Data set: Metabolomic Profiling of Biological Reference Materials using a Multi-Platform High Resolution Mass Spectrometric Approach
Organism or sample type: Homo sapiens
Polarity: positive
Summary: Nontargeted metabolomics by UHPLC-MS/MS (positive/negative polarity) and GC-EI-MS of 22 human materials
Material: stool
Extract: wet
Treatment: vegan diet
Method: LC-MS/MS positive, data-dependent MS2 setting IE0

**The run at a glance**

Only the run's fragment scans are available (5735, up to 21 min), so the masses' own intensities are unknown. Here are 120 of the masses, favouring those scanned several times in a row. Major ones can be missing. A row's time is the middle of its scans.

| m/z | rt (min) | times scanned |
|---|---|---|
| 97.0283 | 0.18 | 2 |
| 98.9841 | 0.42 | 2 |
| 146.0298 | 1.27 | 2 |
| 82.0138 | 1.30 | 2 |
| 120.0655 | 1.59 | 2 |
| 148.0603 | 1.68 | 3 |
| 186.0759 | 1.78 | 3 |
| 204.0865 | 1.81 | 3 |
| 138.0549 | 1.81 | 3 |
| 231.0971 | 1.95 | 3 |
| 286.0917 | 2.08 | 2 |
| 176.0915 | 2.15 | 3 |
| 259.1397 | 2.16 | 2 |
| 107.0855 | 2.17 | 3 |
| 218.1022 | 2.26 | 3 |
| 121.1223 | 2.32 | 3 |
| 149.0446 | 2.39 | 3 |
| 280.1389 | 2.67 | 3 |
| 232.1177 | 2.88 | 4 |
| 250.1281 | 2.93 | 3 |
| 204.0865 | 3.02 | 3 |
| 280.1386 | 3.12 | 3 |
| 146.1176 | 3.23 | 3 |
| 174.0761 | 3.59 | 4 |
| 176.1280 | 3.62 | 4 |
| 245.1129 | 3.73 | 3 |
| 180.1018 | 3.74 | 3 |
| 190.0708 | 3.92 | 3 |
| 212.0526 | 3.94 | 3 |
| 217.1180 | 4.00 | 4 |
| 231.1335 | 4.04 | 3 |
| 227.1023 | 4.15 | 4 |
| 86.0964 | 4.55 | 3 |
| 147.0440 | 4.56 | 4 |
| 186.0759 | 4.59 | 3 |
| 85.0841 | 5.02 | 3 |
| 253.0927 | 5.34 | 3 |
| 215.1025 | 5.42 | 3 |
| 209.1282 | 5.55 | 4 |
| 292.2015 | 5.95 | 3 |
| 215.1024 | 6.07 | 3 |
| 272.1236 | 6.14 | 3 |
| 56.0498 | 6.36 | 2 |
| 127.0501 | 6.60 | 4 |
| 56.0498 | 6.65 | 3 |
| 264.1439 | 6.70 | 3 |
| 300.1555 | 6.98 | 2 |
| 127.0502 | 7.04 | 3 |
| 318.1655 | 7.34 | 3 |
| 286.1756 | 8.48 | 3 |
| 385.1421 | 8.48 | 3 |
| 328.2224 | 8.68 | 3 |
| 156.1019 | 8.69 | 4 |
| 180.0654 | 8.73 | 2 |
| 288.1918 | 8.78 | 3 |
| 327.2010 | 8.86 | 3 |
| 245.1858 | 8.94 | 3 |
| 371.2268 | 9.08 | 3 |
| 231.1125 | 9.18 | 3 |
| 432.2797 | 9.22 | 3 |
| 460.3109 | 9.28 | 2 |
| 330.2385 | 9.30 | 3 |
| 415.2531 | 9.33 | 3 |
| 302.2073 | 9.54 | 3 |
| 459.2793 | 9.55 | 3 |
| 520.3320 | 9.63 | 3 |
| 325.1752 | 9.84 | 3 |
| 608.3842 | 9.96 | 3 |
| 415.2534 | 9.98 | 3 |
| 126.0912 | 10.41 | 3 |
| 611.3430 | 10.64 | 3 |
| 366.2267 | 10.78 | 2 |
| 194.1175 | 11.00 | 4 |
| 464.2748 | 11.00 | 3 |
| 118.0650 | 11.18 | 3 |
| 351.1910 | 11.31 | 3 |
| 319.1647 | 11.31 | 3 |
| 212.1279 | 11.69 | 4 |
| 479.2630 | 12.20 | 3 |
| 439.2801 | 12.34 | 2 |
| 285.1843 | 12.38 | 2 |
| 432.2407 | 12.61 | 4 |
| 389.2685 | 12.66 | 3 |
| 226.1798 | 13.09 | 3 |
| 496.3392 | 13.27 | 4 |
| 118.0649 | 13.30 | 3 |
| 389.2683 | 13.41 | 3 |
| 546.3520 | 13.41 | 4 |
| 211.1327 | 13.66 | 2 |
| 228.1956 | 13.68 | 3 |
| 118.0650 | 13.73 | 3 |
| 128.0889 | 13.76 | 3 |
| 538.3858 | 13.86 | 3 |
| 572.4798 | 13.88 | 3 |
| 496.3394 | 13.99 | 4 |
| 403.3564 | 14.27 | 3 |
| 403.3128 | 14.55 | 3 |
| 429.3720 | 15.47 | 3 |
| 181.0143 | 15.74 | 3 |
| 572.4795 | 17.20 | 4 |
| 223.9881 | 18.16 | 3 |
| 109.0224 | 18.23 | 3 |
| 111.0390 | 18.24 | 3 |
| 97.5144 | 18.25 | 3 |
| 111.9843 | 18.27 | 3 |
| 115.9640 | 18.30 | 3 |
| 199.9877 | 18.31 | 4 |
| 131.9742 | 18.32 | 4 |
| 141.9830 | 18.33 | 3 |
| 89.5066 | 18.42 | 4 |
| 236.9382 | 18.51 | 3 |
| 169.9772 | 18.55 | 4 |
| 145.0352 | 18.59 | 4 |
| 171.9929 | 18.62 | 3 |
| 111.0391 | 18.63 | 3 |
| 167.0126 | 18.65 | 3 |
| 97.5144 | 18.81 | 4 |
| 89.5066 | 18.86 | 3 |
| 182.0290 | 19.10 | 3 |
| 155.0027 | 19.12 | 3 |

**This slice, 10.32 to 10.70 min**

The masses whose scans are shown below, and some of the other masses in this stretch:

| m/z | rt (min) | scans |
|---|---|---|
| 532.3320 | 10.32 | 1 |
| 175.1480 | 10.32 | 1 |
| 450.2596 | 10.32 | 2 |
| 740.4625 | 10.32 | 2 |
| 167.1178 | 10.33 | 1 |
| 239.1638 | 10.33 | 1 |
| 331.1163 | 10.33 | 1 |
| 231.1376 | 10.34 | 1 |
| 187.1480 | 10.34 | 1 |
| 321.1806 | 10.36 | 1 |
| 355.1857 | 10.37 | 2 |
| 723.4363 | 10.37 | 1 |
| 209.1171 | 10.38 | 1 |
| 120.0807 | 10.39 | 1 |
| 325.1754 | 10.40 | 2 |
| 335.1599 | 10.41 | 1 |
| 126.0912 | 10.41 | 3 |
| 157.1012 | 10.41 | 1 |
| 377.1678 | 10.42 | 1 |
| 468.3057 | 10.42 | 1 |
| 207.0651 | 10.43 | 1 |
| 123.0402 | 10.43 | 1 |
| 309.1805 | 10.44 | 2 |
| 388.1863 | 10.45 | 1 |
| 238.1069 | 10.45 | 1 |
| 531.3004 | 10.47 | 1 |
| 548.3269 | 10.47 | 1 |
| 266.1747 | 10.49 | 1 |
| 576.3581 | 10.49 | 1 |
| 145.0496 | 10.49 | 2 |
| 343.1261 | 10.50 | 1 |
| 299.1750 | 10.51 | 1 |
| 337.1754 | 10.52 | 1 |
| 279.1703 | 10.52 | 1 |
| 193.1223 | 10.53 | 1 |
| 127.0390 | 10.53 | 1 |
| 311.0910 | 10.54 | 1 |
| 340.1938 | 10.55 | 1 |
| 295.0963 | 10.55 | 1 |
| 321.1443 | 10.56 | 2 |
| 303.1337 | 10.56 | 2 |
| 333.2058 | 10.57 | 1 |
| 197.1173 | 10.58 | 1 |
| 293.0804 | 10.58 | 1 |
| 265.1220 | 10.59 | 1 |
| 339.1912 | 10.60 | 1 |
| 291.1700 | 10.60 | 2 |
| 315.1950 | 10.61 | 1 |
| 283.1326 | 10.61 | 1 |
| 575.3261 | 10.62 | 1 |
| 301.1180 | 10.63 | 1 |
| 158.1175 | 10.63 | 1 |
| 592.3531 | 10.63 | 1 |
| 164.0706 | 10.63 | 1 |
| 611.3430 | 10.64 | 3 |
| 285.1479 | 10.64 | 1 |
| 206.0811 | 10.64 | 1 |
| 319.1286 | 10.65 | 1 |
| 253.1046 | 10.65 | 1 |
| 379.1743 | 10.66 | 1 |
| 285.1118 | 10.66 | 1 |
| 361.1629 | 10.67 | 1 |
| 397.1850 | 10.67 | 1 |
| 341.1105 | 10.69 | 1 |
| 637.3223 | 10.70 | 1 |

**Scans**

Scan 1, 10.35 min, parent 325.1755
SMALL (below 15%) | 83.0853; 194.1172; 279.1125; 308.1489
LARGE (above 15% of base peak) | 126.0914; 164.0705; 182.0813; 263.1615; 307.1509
The ion is C16H25N2O5+. A better scan would help confirm this.

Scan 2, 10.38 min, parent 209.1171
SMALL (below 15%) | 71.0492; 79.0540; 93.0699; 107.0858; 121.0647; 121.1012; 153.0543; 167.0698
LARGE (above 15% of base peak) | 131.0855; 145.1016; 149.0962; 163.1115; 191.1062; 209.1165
[M+H-H2O]+ of C12H18O4; a weak lead is 12-hydroxyjasmonic acid, O=C(O)CC1CCC(=O)C1CC=CCCO or something close to it.
Possible structures for C12H18O4 [M+H-H2O]+ (probability):
- 17% 12-hydroxyjasmonic acid, O=C(O)CC1CCC(=O)C1CC=CCCO
- 6% 4'-hydroxyjasmonic acid, CC(O)C=CCC1C(=O)CCC1CC(=O)O
- 77% none of these
Annotated peaks:
- m/z 71.0492 C4H7O+
- m/z 79.0540 C6H7+
- m/z 93.0699 C7H9+
- m/z 107.0858 C8H11+
- m/z 121.0647 C8H9O+
- m/z 121.1012 C9H13+
- m/z 131.0855 C10H11+
- m/z 145.1016 C11H13+
- m/z 149.0962 C10H13O+
- m/z 153.0543 C8H9O3+
- m/z 163.1115 C11H15O+
- m/z 167.0698 C9H11O3+
- m/z 191.1062 C12H15O2+
- m/z 209.1165 C12H17O3+ precursor

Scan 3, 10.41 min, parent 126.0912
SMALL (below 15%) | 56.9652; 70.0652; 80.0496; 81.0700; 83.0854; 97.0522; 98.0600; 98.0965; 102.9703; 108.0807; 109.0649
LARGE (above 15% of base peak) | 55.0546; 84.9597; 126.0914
The ion is C7H12NO+.
Annotated peaks:
- m/z 55.0546 C4H7+
- m/z 70.0652 C4H8N+
- m/z 80.0496 C5H6N+
- m/z 81.0700 C6H9+
- m/z 83.0854 C6H11+
- m/z 98.0600 C5H8NO+
- m/z 98.0965 C6H12N+
- m/z 108.0807 C7H10N+
- m/z 109.0649 C7H9O+
- m/z 126.0914 C7H12NO+ precursor

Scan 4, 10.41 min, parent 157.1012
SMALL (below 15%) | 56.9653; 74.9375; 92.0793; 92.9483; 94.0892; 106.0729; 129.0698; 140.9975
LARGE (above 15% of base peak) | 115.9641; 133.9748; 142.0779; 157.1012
Ion formula probably C12H13+.

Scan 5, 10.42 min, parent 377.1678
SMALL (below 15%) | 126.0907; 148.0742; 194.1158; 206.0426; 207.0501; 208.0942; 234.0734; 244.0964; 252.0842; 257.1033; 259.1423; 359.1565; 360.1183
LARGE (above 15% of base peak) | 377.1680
Ion formula probably C17H26N2NaO6+.
Annotated peaks:
- m/z 126.0907 C7H12NO+
- m/z 148.0742 C7H11NNaO+
- m/z 194.1158 C9H17NNaO2+
- m/z 206.0426 C8H9NNaO4+
- m/z 207.0501 C8H10NNaO4+•
- m/z 208.0942 C9H15NNaO3+
- m/z 234.0734 C10H13NNaO4+
- m/z 244.0964 C14H14NO3+
- m/z 252.0842 C10H15NNaO5+
- m/z 259.1423 C13H20N2NaO2+
- m/z 359.1565 C17H24N2NaO5+
- m/z 377.1680 C17H26N2NaO6+ precursor

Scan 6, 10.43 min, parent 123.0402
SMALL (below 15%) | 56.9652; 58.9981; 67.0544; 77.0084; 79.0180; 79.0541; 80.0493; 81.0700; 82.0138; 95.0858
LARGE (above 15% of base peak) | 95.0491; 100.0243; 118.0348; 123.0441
Reads as magnesium adduct ion (MgC4H7N2O+).

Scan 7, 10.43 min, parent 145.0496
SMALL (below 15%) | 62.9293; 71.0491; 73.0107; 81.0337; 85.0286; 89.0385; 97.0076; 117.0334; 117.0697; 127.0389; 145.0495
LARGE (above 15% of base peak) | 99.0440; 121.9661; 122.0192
The ion is C6H9O4+. Much of the strong signal is not assigned to this ion.

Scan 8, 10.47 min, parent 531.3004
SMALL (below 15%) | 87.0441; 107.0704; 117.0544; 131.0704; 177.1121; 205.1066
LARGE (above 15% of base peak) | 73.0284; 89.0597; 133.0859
Ion formula probably C23H47O13+.
Possible structures for C23H46O13 [M+H]+ (probability):
- 11% O=C(O)CCOCCOCCOCCOCCOCCOCCOCCOCCOCCOCCO
- 7% O=COCCOCCOCCOCCOCCOCCOCCOCCOCCOCCOCCO (in silico)
- 6% COC(=O)COCCOCCOCCOCCOCCOCCOCCOCCOCCOCCO
- 76% none of these
Annotated peaks:
- m/z 73.0284 C3H5O2+
- m/z 87.0441 C4H7O2+
- m/z 89.0597 C4H9O2+
- m/z 133.0859 C6H13O3+
- m/z 177.1121 C8H17O4+
- m/z 205.1066 C9H17O5+

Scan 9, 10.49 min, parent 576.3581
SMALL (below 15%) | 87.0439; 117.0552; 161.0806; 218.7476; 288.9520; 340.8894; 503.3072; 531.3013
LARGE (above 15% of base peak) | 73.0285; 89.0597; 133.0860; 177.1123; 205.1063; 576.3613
Ion formula probably C25H54NO13+.
Possible structures for C25H50O13 [M+NH4]+ (probability):
- 24% CCOC(=O)CCOCCOCCOCCOCCOCCOCCOCCOCCOCCOCCO
- 17% OCCOCCOCCOCCOCCOCCOCCOCCOCCOCCOCCOCC1CO1
- 59% none of these
Annotated peaks:
- m/z 73.0285 C3H5O2+
- m/z 87.0439 C4H7O2+
- m/z 89.0597 C4H9O2+
- m/z 117.0552 C5H9O3+
- m/z 133.0860 C6H13O3+
- m/z 161.0806 C7H13O4+
- m/z 177.1123 C8H17O4+
- m/z 205.1063 C9H17O5+
- m/z 503.3072 C22H47O12+
- m/z 531.3013 C23H47O13+
- m/z 576.3613 C25H54NO13+ precursor

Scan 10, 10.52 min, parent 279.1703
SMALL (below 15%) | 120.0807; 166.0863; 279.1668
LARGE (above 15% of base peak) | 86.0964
Likely H-Leu-Phe-OH, CC(C)CC(N)C(=O)NC(Cc1ccccc1)C(=O)O or a close isomer (C15H22N2O3, [M+H]+).
Possible structures for C15H22N2O3 [M+H]+ (probability):
- 26% H-Leu-Phe-OH, CC(C)CC(N)C(=O)NC(Cc1ccccc1)C(=O)O
- 6% H-Ile-Phe, CCC(C)C(N)C(=O)NC(Cc1ccccc1)C(=O)O
- 68% none of these
Annotated peaks:
- m/z 86.0964 C5H12N+
- m/z 120.0807 C8H10N+
- m/z 166.0863 C9H12NO2+

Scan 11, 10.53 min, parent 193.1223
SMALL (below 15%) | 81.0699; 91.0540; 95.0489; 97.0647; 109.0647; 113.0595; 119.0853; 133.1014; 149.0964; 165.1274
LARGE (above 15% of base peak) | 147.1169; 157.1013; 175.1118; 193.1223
The ion is C12H17O2+.
Annotated peaks:
- m/z 81.0699 C6H9+
- m/z 91.0540 C7H7+
- m/z 95.0489 C6H7O+
- m/z 97.0647 C6H9O+
- m/z 109.0647 C7H9O+
- m/z 113.0595 C6H9O2+
- m/z 119.0853 C9H11+
- m/z 133.1014 C10H13+
- m/z 147.1169 C11H15+
- m/z 149.0964 C10H13O+
- m/z 157.1013 C12H13+
- m/z 165.1274 C11H17O+
- m/z 175.1118 C12H15O+
- m/z 193.1223 C12H17O2+ precursor

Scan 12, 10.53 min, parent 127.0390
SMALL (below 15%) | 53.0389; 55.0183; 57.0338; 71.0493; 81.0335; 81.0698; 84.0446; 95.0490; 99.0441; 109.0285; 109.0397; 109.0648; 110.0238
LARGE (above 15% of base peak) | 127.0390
The ion is C6H7O3+.

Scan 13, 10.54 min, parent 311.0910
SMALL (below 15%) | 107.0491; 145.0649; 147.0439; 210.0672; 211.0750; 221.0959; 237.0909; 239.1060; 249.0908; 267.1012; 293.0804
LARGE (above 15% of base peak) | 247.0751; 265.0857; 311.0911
The ion is C18H15O5+.
Annotated peaks:
- m/z 107.0491 C7H7O+
- m/z 145.0649 C10H9O+
- m/z 211.0750 C14H11O2+
- m/z 221.0959 C16H13O+
- m/z 237.0909 C16H13O2+
- m/z 247.0751 C17H11O2+
- m/z 249.0908 C17H13O2+
- m/z 265.0857 C17H13O3+
- m/z 267.1012 C17H15O3+
- m/z 293.0804 C18H13O4+
- m/z 311.0911 C18H15O5+ precursor

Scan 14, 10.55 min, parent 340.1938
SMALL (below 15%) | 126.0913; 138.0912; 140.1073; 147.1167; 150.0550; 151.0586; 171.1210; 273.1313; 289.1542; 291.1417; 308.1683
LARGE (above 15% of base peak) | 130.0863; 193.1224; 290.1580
Best formula C18H29NO3S as [M+H]+; not identified further.
Annotated peaks:
- m/z 126.0913 C7H12NO+
- m/z 130.0863 C6H12NO2+
- m/z 138.0912 C8H12NO+
- m/z 140.1073 C8H14NO+
- m/z 147.1167 C11H15+
- m/z 150.0550 C8H8NO2+
- m/z 171.1210 C10H19S+
- m/z 193.1224 C12H17O2+
- m/z 273.1313 C17H21OS+
- m/z 290.1580 C17H24NOS+
- m/z 291.1417 C17H23O2S+
- m/z 308.1683 C17H26NO2S+

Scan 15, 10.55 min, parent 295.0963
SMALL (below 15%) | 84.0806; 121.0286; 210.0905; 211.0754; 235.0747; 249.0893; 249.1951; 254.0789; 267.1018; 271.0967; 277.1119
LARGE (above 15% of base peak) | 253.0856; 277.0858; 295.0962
The ion is C18H15O4+.
Annotated peaks:
- m/z 121.0286 C7H5O2+
- m/z 211.0754 C14H11O2+
- m/z 253.0856 C16H13O3+
- m/z 267.1018 C17H15O3+
- m/z 277.0858 C18H13O3+
- m/z 295.0962 C18H15O4+ precursor

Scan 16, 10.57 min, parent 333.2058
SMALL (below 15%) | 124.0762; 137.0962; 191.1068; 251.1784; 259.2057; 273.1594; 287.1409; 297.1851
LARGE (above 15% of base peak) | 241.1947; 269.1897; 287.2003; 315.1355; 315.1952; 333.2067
The ion is C20H29O4+.
Annotated peaks:
- m/z 137.0962 C9H13O+
- m/z 191.1068 C12H15O2+
- m/z 241.1947 C18H25+
- m/z 251.1784 C19H23+
- m/z 259.2057 C18H27O+
- m/z 269.1897 C19H25O+
- m/z 287.2003 C19H27O2+
- m/z 297.1851 C20H25O2+
- m/z 315.1952 C20H27O3+
- m/z 333.2067 C20H29O4+ precursor

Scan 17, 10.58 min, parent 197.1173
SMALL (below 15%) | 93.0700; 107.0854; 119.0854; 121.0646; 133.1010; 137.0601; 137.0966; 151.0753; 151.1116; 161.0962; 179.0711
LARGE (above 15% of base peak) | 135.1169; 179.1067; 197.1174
Level 2: Loliolide | C11H16O3 | [M+H]+ | CC1(C)CC(O)CC2(C)OC(=O)C=C12.
Annotated peaks:
- m/z 93.0700 C7H9+
- m/z 107.0854 C8H11+
- m/z 119.0854 C9H11+
- m/z 121.0646 C8H9O+
- m/z 133.1010 C10H13+
- m/z 135.1169 C10H15+
- m/z 137.0601 C8H9O2+
- m/z 137.0966 C9H13O+
- m/z 151.0753 C9H11O2+
- m/z 151.1116 C10H15O+
- m/z 161.0962 C11H13O+
- m/z 179.1067 C11H15O2+
- m/z 197.1174 C11H17O3+ precursor

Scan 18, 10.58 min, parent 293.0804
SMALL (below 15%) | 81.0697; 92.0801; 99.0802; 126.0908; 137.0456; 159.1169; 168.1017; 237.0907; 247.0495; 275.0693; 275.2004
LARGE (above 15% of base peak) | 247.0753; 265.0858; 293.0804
Likely formula C18H12O4 ([M+H]+, ion C18H13O4+).
Possible structures for C18H12O4 [M+H]+ (probability):
- 45% Polyporic acid, O=C1C(O)=C(c2ccccc2)C(=O)C(O)=C1c1ccccc1
- 16% Tanshinol A, Cc1coc2c1C(=O)C(=O)c1c-2ccc2c(CO)cccc12
- 5% 2,3-dihydroxy-2,3-dihydrochrysene-1,4-dione, O=C1c2ccc3c(ccc4ccccc43)c2C(=O)C(O)C1O
- 34% none of these
Annotated peaks:
- m/z 237.0907 C16H13O2+
- m/z 247.0753 C17H11O2+
- m/z 265.0858 C17H13O3+
- m/z 275.0693 C18H11O3+
- m/z 293.0804 C18H13O4+ precursor

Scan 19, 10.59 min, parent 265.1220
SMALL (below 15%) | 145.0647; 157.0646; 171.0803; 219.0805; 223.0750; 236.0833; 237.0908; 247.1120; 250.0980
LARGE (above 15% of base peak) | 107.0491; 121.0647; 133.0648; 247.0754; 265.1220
The ion is C18H17O2+.
Annotated peaks:
- m/z 107.0491 C7H7O+
- m/z 121.0647 C8H9O+
- m/z 133.0648 C9H9O+
- m/z 145.0647 C10H9O+
- m/z 157.0646 C11H9O+
- m/z 171.0803 C12H11O+
- m/z 219.0805 C16H11O+
- m/z 223.0750 C15H11O2+
- m/z 237.0908 C16H13O2+
- m/z 247.1120 C18H15O+
- m/z 265.1220 C18H17O2+ precursor

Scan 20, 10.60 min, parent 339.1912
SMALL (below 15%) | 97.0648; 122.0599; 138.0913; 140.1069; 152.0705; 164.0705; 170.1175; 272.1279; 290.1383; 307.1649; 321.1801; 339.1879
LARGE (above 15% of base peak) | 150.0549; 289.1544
Ion formula probably C17H27N2O5+.
Annotated peaks:
- m/z 97.0648 C6H9O+
- m/z 138.0913 C8H12NO+
- m/z 140.1069 C8H14NO+
- m/z 150.0549 C8H8NO2+
- m/z 152.0705 C8H10NO2+
- m/z 164.0705 C9H10NO2+
- m/z 170.1175 C9H16NO2+
- m/z 272.1279 C16H18NO3+
- m/z 289.1544 C16H21N2O3+
- m/z 290.1383 C16H20NO4+
- m/z 307.1649 C16H23N2O4+
- m/z 321.1801 C17H25N2O4+
- m/z 339.1879 C17H27N2O5+ precursor

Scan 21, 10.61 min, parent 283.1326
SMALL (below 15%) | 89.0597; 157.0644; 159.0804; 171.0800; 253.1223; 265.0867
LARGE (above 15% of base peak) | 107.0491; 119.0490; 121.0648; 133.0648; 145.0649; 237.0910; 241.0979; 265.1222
Likely formula C18H18O3 ([M+H]+, ion C18H19O3+).
Possible structures for C18H18O3 [M+H]+ (probability):
- 6% Oc1ccc(C2Cc3ccc(O)cc3C3COCC23)cc1
- 5% Oc1ccc(C2Oc3ccc(O)cc3C3CCCC32)cc1
- 89% none of these
Annotated peaks:
- m/z 107.0491 C7H7O+
- m/z 119.0490 C8H7O+
- m/z 121.0648 C8H9O+
- m/z 133.0648 C9H9O+
- m/z 145.0649 C10H9O+
- m/z 157.0644 C11H9O+
- m/z 159.0804 C11H11O+
- m/z 171.0800 C12H11O+
- m/z 237.0910 C16H13O2+
- m/z 253.1223 C17H17O2+
- m/z 265.1222 C18H17O2+

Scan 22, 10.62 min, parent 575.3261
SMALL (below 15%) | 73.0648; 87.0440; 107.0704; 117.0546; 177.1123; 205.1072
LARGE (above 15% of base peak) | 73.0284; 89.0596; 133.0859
The ion is C25H51O14+.
Annotated peaks:
- m/z 73.0284 C3H5O2+
- m/z 87.0440 C4H7O2+
- m/z 89.0596 C4H9O2+
- m/z 133.0859 C6H13O3+
- m/z 177.1123 C8H17O4+
- m/z 205.1072 C9H17O5+

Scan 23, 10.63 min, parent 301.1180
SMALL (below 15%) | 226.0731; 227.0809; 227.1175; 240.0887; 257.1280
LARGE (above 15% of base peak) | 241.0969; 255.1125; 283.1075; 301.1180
Likely formula C16H16N2O4 ([M+H]+, ion C16H17N2O4+).
Possible structures for C16H16N2O4 [M+H]+ (probability):
- 10% C=CC1=C(C)C(=CC2=NC(=O)C(CCC(=O)O)=C2C)NC1=O
- 90% none of these
Annotated peaks:
- m/z 227.1175 C14H15N2O+
- m/z 241.0969 C14H13N2O2+
- m/z 255.1125 C15H15N2O2+
- m/z 283.1075 C16H15N2O3+
- m/z 301.1180 C16H17N2O4+ precursor

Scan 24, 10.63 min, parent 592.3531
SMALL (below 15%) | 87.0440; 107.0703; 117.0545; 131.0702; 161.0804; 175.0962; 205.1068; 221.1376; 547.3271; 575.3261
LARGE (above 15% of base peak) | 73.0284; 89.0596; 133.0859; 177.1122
Likely formula C25H50O14 ([M+NH4]+, ion C25H54NO14+). Class: Carboxylic acids and derivatives.
Possible structures for C25H50O14 [M+NH4]+ (probability):
- 19% O=COCCOCCOCCOCCOCCOCCOCCOCCOCCOCCOCCOCCO (in silico)
- 5% COC(=O)COCCOCCOCCOCCOCCOCCOCCOCCOCCOCCOCCO
- 4% O=C(O)CCOCCOCCOCCOCCOCCOCCOCCOCCOCCOCCOCCO
- 72% none of these
Annotated peaks:
- m/z 73.0284 C3H5O2+
- m/z 87.0440 C4H7O2+
- m/z 89.0596 C4H9O2+
- m/z 117.0545 C5H9O3+
- m/z 133.0859 C6H13O3+
- m/z 177.1122 C8H17O4+
- m/z 205.1068 C9H17O5+

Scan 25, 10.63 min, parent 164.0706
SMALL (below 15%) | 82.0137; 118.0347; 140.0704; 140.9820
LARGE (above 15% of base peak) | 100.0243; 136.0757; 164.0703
The ion is C9H10NO2+.
Annotated peaks:
- m/z 136.0757 C8H10NO+
- m/z 164.0703 C9H10NO2+ precursor

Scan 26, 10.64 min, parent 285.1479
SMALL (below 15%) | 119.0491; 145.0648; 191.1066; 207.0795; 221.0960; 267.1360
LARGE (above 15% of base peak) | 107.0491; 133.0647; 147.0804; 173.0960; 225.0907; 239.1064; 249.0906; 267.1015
Reads as metal adduct ion.

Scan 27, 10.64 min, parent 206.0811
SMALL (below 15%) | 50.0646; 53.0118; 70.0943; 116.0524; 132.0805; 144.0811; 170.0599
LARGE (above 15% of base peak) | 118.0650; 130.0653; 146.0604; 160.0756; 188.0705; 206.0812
[M+H]+ of Indolelactic acid (C11H11NO3); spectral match. O=C(O)C(O)Cc1c[nH]c2ccccc12.
Annotated peaks:
- m/z 118.0650 C8H8N+ from *c1c[nH]c2ccccc12
- m/z 130.0653 C9H8N+ indolylmethyl (quinolinium)
- m/z 132.0805 C9H10N+ from *Cc1c[nH]c2ccccc12
- m/z 144.0811 C10H10N+
- m/z 146.0604 C9H8NO+
- m/z 160.0756 C10H10NO+
- m/z 170.0599 C11H8NO+
- m/z 188.0705 C11H10NO2+
- m/z 206.0812 C11H12NO3+ precursor

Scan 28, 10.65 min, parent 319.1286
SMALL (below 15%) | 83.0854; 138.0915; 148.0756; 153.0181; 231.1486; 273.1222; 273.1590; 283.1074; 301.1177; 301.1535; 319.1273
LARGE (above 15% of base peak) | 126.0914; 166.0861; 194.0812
Likely formula C16H18N2O5 ([M+H]+, ion C16H19N2O5+).
Annotated peaks:
- m/z 83.0854 C6H11+
- m/z 126.0914 C7H12NO+
- m/z 138.0915 C8H12NO+
- m/z 148.0756 C9H10NO+
- m/z 153.0181 C7H5O4+
- m/z 166.0861 C9H12NO2+
- m/z 194.0812 C10H12NO3+
- m/z 231.1486 C14H19N2O+
- m/z 283.1074 C16H15N2O3+
- m/z 301.1177 C16H17N2O4+
- m/z 319.1273 C16H19N2O5+ precursor

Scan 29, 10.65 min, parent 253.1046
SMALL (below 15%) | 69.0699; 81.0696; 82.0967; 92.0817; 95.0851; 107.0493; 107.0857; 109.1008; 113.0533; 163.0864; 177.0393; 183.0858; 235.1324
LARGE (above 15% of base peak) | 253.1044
Ion formula probably C11H18NaO5+. This ion alone may not settle the call.

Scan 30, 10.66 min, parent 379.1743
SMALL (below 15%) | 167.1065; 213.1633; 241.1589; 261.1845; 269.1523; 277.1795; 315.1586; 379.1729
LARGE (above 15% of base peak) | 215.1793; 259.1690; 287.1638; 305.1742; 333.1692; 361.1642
The ion is C20H27O7+.
Annotated peaks:
- m/z 167.1065 C10H15O2+
- m/z 213.1633 C16H21+
- m/z 215.1793 C16H23+
- m/z 241.1589 C17H21O+
- m/z 259.1690 C17H23O2+
- m/z 261.1845 C17H25O2+
- m/z 277.1795 C17H25O3+
- m/z 287.1638 C18H23O3+
- m/z 305.1742 C18H25O4+
- m/z 315.1586 C19H23O4+
- m/z 333.1692 C19H25O5+
- m/z 361.1642 C20H25O6+
- m/z 379.1729 C20H27O7+ precursor

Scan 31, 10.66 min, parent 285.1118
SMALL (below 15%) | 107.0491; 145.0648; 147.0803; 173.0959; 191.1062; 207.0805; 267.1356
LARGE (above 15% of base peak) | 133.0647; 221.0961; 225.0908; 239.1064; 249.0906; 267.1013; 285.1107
Likely formula C17H16O4 ([M+H]+, ion C17H17O4+).
Annotated peaks:
- m/z 107.0491 C7H7O+
- m/z 133.0647 C9H9O+
- m/z 145.0648 C10H9O+
- m/z 147.0803 C10H11O+
- m/z 173.0959 C12H13O+
- m/z 207.0805 C15H11O+
- m/z 221.0961 C16H13O+
- m/z 225.0908 C15H13O2+
- m/z 239.1064 C16H15O2+
- m/z 249.0906 C17H13O2+
- m/z 267.1013 C17H15O3+
- m/z 285.1107 C17H17O4+ precursor

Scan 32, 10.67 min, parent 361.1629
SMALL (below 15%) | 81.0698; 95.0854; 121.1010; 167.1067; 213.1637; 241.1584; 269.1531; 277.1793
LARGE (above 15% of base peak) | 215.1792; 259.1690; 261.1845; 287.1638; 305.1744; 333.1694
The ion is C20H25O6+.
Annotated peaks:
- m/z 81.0698 C6H9+
- m/z 95.0854 C7H11+
- m/z 121.1010 C9H13+
- m/z 167.1067 C10H15O2+
- m/z 213.1637 C16H21+
- m/z 215.1792 C16H23+
- m/z 241.1584 C17H21O+
- m/z 259.1690 C17H23O2+
- m/z 261.1845 C17H25O2+
- m/z 269.1531 C18H21O2+
- m/z 277.1793 C17H25O3+
- m/z 287.1638 C18H23O3+
- m/z 305.1744 C18H25O4+
- m/z 333.1694 C19H25O5+

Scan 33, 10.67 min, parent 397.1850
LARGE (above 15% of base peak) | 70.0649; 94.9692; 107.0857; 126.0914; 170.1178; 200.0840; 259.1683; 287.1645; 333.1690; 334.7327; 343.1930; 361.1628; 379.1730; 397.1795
Mass differences fit CH2O2 + H2O to 333.1690. Small ions: 170.1178 C9H16NO2+, 126.0914 C7H12NO+, 107.0857 C8H11+, 70.0649 C4H8N+. Often a marker: 70.0649 (proline immonium); isomers are possible. Formula: undetermined. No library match.

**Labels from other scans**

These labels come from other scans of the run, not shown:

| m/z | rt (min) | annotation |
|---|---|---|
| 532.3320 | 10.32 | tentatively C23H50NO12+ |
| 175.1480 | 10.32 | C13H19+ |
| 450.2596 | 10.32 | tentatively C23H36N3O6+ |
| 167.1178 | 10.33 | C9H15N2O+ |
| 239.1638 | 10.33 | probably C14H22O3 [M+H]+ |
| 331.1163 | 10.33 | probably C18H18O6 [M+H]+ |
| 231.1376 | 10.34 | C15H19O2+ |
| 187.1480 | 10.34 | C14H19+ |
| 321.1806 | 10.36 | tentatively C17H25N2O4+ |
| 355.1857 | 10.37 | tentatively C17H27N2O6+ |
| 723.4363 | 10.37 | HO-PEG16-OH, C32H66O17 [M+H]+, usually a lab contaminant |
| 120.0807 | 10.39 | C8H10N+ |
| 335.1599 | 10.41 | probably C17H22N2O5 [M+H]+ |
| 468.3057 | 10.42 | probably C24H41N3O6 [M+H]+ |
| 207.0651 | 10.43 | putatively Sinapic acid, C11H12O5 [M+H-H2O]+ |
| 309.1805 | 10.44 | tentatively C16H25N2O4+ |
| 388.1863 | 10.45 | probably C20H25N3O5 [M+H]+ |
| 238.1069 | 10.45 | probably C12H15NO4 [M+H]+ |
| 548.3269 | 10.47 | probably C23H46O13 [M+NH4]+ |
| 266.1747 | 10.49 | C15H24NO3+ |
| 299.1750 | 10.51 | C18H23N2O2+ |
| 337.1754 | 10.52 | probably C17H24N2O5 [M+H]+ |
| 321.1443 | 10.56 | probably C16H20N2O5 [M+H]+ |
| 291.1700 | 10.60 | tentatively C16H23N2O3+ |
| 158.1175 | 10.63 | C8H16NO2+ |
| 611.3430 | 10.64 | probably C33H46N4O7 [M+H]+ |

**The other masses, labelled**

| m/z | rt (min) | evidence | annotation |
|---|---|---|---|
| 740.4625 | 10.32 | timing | probably [M+NH4]+ of the molecule that gives 723.4363 (HO-PEG16-OH), usually a lab contaminant |
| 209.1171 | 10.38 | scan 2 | tentatively 12-hydroxyjasmonic acid or an isomer, C12H18O4 [M+H-H2O]+ |
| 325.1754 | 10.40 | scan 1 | probably C16H25N2O5+ |
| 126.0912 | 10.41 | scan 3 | C7H12NO+ |
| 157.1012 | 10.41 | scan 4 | tentatively C12H13+ |
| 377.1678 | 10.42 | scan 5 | tentatively C17H26N2NaO6+ |
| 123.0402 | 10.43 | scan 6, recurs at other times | probably a magnesium adduct ion (perhaps background, or a peak's tail) |
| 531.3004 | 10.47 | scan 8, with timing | probably [M+H]+ of the molecule that gives 548.3269 (C23H46O13) |
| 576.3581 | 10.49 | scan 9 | tentatively C25H54NO13+ |
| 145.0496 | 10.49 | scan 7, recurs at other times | probably C6H9O4+ (the spectrum may be mixed) (perhaps background, or a peak's tail) |
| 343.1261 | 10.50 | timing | probably [M+Na]+ of the molecule that gives 321.1443 (C16H20N2O5) |
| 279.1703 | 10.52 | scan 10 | likely H-Leu-Phe-OH or an isomer, C15H22N2O3 [M+H]+ |
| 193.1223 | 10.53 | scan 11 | C12H17O2+ |
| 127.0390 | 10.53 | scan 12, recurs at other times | probably C6H7O3+ (perhaps background, or a peak's tail) |
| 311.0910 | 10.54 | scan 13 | C18H15O5+ |
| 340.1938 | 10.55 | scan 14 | probably C18H29NO3S [M+H]+ |
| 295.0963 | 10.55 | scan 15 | C18H15O4+ |
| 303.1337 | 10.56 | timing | probably [M+H-H2O]+ of the molecule that gives 321.1443 (C16H20N2O5) |
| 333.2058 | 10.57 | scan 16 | C20H29O4+ |
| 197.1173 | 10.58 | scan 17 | putatively Loliolide, C11H16O3 [M+H]+ |
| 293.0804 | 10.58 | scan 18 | probably C18H12O4 [M+H]+ |
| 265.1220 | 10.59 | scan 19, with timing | probably [M+H-H2O]+ of the molecule that gives 283.1326 (C18H18O3) |
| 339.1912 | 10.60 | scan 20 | tentatively C17H27N2O5+ |
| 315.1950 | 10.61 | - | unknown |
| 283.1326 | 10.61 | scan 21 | probably C18H18O3 [M+H]+ |
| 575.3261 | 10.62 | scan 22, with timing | probably [M+H]+ of the molecule that gives 592.3531 (C25H50O14) |
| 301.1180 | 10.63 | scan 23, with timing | probably [M+H-H2O]+ of the molecule that gives 319.1286 (C16H18N2O5) |
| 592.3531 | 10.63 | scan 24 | probably C25H50O14 [M+NH4]+ |
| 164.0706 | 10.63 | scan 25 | C9H10NO2+ |
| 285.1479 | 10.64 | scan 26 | probably a metal adduct ion |
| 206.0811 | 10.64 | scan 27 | putatively Indolelactic acid, C11H11NO3 [M+H]+ |
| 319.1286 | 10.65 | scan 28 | probably C16H18N2O5 [M+H]+ |
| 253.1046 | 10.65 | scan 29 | tentatively C11H18NaO5+ |
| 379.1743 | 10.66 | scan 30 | C20H27O7+ |
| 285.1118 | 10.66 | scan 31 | probably C17H16O4 [M+H]+ |
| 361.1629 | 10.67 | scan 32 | C20H25O6+ |
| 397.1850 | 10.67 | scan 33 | unknown |
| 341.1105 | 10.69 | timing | probably [M+Na]+ of the molecule that gives 319.1286 (C16H18N2O5) |
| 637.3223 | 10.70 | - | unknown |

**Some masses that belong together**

- At 10.37 min, 2 masses probably come from one molecule, HO-PEG16-OH (C32H66O17), usually a lab contaminant: 723.4363 [M+H]+ and 740.4625 [M+NH4]+.
- At 10.47 min, 2 masses probably come from one molecule, C23H46O13: 548.3269 [M+NH4]+ and 531.3004 [M+H]+.
- At 10.56 min, 3 masses probably come from one molecule, C16H20N2O5: 321.1443 [M+H]+, 343.1261 [M+Na]+ and 303.1337 [M+H-H2O]+.
- At 10.61 min, 2 masses probably come from one molecule, C18H18O3: 283.1326 [M+H]+ and 265.1220 [M+H-H2O]+.
- At 10.63 min, 2 masses probably come from one molecule, C25H50O14: 592.3531 [M+NH4]+ and 575.3261 [M+H]+.
- At 10.65 min, 3 masses probably come from one molecule, C16H18N2O5: 319.1286 [M+H]+, 341.1105 [M+Na]+ and 301.1180 [M+H-H2O]+.